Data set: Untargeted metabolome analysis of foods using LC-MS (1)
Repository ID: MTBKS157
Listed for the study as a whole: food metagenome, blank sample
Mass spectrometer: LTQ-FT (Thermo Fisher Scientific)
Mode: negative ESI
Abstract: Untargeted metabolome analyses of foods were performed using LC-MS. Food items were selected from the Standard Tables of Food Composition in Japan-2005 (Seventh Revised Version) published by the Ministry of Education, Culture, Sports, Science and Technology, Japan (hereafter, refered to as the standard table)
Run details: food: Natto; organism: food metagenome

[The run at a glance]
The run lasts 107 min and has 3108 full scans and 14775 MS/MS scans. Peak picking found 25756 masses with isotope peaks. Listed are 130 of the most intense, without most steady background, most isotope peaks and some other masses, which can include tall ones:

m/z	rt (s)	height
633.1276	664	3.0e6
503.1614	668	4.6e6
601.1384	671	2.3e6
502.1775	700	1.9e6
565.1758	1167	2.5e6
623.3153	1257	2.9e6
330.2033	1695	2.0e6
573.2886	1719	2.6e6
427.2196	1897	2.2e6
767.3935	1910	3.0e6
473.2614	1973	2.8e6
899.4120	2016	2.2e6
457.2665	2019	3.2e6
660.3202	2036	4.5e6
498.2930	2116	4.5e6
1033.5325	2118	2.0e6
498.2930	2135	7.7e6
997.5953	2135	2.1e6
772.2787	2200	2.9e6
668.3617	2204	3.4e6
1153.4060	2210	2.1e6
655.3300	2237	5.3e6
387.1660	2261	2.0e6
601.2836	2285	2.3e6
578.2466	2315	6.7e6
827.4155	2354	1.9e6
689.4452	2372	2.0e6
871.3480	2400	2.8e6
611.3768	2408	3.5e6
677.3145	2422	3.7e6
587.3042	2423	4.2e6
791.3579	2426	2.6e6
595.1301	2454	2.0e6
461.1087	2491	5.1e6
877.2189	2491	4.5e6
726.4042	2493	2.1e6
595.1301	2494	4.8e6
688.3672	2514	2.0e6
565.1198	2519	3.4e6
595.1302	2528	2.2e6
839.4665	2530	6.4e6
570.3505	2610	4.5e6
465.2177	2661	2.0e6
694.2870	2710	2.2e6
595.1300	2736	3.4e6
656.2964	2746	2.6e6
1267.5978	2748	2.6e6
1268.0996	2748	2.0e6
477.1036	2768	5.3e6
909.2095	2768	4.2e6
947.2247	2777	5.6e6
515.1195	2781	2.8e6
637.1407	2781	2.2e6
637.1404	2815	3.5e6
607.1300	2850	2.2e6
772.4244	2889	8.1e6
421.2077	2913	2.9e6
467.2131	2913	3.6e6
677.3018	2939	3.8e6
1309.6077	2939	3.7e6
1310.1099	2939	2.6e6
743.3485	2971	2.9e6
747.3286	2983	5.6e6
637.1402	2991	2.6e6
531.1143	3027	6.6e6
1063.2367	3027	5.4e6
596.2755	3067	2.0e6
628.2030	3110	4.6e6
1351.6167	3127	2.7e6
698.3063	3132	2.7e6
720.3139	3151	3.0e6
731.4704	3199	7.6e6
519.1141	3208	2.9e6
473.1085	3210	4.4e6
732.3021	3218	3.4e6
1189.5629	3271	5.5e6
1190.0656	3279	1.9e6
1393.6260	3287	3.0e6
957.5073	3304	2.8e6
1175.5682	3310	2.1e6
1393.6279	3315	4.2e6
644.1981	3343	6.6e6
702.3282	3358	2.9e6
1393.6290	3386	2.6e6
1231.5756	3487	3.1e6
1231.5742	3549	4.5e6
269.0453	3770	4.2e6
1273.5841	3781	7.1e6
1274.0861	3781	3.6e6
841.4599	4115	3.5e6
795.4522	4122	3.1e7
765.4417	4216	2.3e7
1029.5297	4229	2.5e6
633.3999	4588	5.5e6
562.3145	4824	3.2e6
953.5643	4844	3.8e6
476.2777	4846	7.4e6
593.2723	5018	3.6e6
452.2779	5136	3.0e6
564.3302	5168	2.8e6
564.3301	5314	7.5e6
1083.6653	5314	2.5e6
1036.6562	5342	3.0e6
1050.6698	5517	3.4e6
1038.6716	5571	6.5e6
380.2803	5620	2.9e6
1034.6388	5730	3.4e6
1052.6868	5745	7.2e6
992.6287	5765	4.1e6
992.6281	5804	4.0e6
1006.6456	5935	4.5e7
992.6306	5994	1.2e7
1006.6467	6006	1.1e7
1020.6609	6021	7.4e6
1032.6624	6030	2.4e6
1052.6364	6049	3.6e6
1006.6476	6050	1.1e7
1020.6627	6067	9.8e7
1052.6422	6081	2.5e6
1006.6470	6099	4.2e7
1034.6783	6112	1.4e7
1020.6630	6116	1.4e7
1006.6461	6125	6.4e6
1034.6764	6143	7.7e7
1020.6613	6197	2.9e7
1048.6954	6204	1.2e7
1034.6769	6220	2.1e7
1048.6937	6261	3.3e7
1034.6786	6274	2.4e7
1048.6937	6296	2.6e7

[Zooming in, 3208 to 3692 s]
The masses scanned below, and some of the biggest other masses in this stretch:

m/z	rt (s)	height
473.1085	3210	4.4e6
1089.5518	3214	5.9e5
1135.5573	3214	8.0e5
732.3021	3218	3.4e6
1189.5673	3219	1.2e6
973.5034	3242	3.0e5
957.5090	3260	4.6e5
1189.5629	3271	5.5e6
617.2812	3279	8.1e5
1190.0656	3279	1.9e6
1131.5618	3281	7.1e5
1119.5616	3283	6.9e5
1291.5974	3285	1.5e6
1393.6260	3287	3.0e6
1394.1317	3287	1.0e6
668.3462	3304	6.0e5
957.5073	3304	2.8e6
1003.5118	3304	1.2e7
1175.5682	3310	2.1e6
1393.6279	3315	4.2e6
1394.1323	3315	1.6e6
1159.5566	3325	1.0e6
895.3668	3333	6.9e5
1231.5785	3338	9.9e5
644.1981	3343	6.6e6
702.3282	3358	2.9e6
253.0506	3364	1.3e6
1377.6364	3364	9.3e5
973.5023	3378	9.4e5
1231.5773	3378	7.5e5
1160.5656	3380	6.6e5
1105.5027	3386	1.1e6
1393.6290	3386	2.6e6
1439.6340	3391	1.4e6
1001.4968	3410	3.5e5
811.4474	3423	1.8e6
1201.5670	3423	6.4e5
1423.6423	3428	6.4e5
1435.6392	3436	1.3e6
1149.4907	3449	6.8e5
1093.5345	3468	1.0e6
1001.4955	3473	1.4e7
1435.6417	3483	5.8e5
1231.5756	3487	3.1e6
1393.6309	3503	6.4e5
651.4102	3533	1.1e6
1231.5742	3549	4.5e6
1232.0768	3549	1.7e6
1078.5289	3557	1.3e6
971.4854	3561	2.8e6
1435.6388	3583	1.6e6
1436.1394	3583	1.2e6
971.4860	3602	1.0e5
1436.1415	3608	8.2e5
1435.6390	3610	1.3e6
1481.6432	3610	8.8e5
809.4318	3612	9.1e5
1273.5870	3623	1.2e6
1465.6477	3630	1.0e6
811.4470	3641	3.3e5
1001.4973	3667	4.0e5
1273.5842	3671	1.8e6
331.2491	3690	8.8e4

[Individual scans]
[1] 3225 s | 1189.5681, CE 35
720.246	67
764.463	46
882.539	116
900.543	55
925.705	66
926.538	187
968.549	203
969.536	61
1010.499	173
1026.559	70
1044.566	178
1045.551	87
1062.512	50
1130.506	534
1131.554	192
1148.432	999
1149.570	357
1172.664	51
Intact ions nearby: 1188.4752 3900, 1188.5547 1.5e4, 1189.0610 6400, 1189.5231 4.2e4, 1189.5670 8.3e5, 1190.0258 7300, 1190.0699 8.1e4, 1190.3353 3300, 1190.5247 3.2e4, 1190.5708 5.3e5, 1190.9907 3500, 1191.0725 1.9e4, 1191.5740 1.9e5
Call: Ion formula probably C57H89O26-. (p = 0.52).
Peaks:
1131.554 = C55H87O24- (loss of C2H2O2)

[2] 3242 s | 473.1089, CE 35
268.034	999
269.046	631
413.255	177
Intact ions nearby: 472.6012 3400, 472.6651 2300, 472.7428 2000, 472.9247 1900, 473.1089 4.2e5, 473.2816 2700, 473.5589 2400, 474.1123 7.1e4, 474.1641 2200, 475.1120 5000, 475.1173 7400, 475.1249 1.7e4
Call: Ion formula probably C23H21O11-. Much of the strong signal is not assigned to this ion.

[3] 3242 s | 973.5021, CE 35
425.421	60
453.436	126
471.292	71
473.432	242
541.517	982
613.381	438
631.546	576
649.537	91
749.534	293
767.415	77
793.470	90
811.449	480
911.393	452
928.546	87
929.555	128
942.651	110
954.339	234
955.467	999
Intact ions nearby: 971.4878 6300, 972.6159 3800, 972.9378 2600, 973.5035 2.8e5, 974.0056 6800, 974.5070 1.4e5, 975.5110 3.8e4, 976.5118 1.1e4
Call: Ion formula probably C48H77O20-. (p = 0.57).
Peaks:
473.432 = C32H57O2-
541.517 = C34H69O4-
613.381 = C29H57O13-
767.415 = C36H63O17-
793.470 = C43H69O13-
811.449 = C42H67O15-

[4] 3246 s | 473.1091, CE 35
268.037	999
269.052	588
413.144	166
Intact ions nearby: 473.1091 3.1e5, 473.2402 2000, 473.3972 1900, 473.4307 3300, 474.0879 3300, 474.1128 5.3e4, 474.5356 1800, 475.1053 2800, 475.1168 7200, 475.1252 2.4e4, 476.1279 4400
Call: Ion formula probably C23H21O11-. (p = 0.52).
Peaks:
269.052 = C8H13O10-
Candidates for C23H22O11 [M-H]-, with the chance of each:
Acetylgenistin, CC(=O)OCC1OC(Oc2cc(O)c3c(=O)c(-c4ccc(O)cc4)coc3c2)C(O)C(O)C1O, p=0.23
CC(=O)OCC1OC(Oc2cc(O)cc3occ(-c4ccc(O)cc4)c(=O)c23)C(O)C(O)C1O, p=0.04
none of these, p=0.73

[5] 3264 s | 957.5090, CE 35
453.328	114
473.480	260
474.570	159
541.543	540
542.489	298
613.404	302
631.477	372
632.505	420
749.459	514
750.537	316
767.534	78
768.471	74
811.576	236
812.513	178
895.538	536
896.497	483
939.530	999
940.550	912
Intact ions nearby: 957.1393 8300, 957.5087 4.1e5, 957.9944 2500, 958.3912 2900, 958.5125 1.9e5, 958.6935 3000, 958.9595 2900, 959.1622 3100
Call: Ion formula probably C48H77O19-.

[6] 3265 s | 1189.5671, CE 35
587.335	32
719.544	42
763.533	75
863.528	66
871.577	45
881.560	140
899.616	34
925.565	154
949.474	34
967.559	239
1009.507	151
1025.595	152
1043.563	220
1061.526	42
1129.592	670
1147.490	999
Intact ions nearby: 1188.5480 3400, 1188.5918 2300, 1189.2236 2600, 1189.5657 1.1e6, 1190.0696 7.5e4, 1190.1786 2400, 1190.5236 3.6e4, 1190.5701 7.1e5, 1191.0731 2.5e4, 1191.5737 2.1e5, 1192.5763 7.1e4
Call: Ion formula probably C57H89O26-. Much of the strong signal is not assigned to this ion.

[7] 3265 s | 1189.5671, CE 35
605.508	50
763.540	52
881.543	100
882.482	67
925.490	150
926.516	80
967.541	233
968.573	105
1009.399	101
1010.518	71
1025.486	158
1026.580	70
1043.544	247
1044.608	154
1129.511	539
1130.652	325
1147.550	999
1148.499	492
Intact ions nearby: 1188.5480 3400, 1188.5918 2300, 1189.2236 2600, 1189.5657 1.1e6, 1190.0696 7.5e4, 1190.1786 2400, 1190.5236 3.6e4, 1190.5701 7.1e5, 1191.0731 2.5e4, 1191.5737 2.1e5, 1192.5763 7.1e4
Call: Ion formula probably C57H89O26-. (p = 0.54).
Peaks:
763.540 = C44H75O10-
925.490 = C40H77O23-
1129.511 = C54H81O25- (loss of C3H8O)
1147.550 = C55H87O25- (loss of C2H2O)

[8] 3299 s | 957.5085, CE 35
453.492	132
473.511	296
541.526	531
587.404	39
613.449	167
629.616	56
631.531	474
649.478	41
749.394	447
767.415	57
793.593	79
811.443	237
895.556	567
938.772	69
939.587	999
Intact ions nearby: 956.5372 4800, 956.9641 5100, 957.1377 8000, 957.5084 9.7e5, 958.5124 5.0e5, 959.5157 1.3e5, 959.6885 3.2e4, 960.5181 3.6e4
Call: Ion formula probably C48H77O19-.

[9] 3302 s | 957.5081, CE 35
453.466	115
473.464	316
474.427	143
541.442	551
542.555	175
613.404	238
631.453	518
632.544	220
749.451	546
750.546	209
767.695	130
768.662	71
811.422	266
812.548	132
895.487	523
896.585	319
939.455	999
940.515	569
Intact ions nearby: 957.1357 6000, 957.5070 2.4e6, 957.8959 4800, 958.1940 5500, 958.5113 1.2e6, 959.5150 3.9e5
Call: Ion formula probably C48H77O19-.

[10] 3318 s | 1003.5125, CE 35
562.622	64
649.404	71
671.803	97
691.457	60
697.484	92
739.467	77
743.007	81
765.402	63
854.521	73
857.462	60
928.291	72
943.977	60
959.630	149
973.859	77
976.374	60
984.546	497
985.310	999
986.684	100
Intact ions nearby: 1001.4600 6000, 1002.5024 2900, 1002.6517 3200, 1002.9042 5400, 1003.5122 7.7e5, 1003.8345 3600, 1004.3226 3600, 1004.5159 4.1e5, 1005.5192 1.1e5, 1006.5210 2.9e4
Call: Ion formula probably C49H79O21-. Much of the strong signal is not assigned to this ion.

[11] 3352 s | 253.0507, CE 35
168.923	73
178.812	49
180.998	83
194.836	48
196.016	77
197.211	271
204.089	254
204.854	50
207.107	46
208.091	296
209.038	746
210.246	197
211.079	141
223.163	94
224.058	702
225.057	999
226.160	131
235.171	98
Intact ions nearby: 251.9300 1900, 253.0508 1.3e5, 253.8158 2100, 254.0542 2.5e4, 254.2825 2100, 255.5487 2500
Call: Ion formula probably C15H9O4-.

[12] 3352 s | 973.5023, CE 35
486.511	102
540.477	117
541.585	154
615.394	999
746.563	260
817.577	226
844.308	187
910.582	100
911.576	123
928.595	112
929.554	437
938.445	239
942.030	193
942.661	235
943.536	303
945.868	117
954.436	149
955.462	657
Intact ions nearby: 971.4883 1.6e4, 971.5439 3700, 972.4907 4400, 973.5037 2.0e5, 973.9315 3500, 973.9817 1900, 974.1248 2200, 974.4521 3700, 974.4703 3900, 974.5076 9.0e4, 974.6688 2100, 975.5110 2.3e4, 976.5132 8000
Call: Ion formula probably C48H77O20-. Much of the strong signal is not assigned to this ion.

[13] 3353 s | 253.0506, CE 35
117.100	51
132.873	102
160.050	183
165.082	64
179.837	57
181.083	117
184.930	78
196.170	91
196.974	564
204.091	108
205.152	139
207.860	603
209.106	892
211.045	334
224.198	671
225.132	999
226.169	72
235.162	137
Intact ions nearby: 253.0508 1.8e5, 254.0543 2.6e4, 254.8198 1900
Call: Ion formula probably C15H9O4-. A better scan would help confirm this. Much of the strong signal is not assigned to this ion.

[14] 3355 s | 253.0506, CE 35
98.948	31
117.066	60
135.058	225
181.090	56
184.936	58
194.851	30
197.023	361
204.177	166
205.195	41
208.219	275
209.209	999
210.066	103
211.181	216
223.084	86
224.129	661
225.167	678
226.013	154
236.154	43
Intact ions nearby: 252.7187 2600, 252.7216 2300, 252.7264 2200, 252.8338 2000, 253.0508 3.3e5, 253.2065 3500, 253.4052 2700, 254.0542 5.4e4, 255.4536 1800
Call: Ion formula probably C15H9O4-. A better scan would help confirm this.

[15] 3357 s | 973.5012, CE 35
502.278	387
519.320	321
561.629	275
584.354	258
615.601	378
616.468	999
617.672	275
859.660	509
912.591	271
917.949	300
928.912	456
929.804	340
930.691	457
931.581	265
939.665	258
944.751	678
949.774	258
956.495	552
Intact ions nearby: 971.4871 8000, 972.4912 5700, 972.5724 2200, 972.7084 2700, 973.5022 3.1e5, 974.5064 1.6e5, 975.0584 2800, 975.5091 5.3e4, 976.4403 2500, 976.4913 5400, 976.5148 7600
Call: Ion formula probably C48H77O20-. Much of the strong signal is not assigned to this ion.

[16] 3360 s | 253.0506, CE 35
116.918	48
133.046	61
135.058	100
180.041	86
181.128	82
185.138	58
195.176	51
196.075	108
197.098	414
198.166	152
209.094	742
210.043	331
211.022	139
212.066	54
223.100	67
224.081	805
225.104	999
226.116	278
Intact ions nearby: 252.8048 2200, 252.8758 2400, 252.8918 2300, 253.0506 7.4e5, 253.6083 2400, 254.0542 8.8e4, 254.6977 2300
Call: Ion formula probably C15H9O4-. A better scan would help confirm this. Much of the strong signal is not assigned to this ion.

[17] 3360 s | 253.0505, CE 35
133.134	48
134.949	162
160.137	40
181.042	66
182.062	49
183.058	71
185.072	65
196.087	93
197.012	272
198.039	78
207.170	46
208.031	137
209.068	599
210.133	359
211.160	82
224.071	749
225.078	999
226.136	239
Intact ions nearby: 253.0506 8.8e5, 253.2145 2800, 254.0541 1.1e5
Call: Ion formula probably C15H9O4-. A better scan would help confirm this. Much of the strong signal is not assigned to this ion.

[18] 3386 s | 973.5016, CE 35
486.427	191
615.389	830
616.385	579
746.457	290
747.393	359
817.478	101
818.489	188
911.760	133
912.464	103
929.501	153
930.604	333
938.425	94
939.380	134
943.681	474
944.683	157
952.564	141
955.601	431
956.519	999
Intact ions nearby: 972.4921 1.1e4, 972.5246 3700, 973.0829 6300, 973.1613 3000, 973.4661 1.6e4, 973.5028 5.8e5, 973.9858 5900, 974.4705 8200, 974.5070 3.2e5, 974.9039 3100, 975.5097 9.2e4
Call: Ion formula probably C48H77O20-. Much of the strong signal is not assigned to this ion.

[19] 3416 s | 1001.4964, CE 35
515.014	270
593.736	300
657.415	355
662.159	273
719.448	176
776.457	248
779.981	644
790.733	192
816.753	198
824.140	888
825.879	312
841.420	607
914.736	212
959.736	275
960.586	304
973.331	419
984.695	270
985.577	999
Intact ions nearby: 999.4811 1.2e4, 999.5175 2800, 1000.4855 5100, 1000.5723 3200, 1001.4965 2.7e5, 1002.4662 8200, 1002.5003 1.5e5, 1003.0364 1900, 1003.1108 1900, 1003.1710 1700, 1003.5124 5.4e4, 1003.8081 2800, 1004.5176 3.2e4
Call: Ion formula probably C49H77O21-. Much of the strong signal is not assigned to this ion.

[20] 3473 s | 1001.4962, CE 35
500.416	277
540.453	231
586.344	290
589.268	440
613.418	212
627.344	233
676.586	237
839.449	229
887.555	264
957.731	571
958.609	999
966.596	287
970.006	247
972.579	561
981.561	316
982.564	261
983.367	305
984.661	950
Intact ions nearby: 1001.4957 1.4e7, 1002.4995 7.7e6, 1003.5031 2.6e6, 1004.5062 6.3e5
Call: Ion formula probably C49H77O21-. Much of the strong signal is not assigned to this ion.

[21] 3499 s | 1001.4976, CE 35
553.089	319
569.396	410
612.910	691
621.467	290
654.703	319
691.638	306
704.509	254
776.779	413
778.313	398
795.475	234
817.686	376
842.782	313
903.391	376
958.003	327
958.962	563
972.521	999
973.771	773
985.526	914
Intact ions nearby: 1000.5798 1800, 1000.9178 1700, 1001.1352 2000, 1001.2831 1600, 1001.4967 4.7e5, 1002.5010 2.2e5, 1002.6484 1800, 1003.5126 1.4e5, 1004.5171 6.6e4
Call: Ion formula probably C49H77O21-. Much of the strong signal is not assigned to this ion.

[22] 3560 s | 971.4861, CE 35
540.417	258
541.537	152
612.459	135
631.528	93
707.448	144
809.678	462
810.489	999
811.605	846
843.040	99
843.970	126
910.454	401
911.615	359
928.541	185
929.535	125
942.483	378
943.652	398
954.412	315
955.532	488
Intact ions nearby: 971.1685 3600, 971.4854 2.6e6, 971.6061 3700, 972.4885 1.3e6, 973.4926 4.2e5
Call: Ion formula probably C48H75O20-. Much of the strong signal is not assigned to this ion.

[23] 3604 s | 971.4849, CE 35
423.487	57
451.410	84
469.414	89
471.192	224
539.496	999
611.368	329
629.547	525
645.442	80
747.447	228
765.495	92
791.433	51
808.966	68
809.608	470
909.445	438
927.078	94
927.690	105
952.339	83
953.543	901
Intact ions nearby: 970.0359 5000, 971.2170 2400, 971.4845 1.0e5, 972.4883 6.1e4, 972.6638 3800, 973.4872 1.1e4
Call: Ion formula probably C48H75O20-.

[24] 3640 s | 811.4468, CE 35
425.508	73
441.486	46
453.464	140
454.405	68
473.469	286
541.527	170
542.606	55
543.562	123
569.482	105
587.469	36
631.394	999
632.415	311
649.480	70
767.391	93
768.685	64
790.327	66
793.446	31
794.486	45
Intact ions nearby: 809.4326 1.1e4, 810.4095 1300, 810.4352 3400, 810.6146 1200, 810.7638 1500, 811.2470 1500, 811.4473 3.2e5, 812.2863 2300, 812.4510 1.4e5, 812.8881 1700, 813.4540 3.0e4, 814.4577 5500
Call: Ion formula probably C42H67O15-. (p = 0.57).
Peaks:
453.464 = C30H61O2-
473.469 = C33H61O-
631.394 = C29H59O14-
767.391 = C39H59O15- (loss of C3H8)

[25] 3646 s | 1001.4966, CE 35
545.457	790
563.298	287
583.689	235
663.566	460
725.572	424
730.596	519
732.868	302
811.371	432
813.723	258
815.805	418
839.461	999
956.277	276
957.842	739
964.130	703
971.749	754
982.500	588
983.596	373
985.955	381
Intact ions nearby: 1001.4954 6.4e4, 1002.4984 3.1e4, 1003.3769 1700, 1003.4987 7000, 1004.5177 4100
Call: Ion formula probably C49H77O21-. Much of the strong signal is not assigned to this ion.

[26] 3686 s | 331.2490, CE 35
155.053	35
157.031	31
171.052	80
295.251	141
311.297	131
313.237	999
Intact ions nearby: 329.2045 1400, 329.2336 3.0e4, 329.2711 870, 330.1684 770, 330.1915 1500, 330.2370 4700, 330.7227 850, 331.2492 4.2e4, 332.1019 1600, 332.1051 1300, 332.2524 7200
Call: Ion formula probably C18H35O5-. (p = 0.53).
Peaks:
313.237 = C18H33O4- (loss of H2O)

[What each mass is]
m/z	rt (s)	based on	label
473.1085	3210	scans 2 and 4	tentatively C23H21O11- (the spectrum may be mixed)
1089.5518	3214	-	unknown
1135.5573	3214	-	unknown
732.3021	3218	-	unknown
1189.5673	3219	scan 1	tentatively C57H89O26-
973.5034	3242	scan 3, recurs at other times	tentatively C48H77O20- (perhaps background, or a peak's tail)
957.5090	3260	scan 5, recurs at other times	tentatively C48H77O19- (perhaps background, or a peak's tail)
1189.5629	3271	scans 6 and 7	tentatively C57H89O26- (the spectrum may be mixed)
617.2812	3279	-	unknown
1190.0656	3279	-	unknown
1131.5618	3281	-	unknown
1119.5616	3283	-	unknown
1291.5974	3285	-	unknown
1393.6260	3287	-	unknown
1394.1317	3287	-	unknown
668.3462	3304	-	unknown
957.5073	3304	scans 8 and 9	tentatively C48H77O19-
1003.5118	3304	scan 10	tentatively C49H79O21- (the spectrum may be mixed)
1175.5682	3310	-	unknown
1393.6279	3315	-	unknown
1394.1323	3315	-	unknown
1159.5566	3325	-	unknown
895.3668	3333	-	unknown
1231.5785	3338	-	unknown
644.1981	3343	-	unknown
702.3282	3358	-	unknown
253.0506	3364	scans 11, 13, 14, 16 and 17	tentatively C15H9O4-
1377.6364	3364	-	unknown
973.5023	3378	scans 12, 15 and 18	tentatively C48H77O20- (the spectrum may be mixed)
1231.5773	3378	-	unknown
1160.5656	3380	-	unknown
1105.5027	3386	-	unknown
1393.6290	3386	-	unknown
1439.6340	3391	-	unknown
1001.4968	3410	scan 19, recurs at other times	tentatively C49H77O21- (the spectrum may be mixed) (perhaps background, or a peak's tail)
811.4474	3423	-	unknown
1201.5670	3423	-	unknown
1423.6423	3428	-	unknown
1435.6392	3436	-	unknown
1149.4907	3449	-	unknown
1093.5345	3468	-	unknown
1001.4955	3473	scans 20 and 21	tentatively C49H77O21- (the spectrum may be mixed)
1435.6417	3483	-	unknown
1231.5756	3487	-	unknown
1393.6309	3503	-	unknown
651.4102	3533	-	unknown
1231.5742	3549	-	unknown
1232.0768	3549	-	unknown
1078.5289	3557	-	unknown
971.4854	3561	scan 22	tentatively C48H75O20- (the spectrum may be mixed)
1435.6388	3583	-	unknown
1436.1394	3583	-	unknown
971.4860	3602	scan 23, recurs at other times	tentatively C48H75O20- (perhaps background, or a peak's tail)
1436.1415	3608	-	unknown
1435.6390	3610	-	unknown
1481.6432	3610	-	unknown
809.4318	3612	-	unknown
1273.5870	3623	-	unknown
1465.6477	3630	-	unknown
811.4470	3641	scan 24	tentatively C42H67O15-
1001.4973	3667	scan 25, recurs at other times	tentatively C49H77O21- (the spectrum may be mixed) (perhaps background, or a peak's tail)
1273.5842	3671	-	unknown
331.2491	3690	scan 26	tentatively C18H35O5-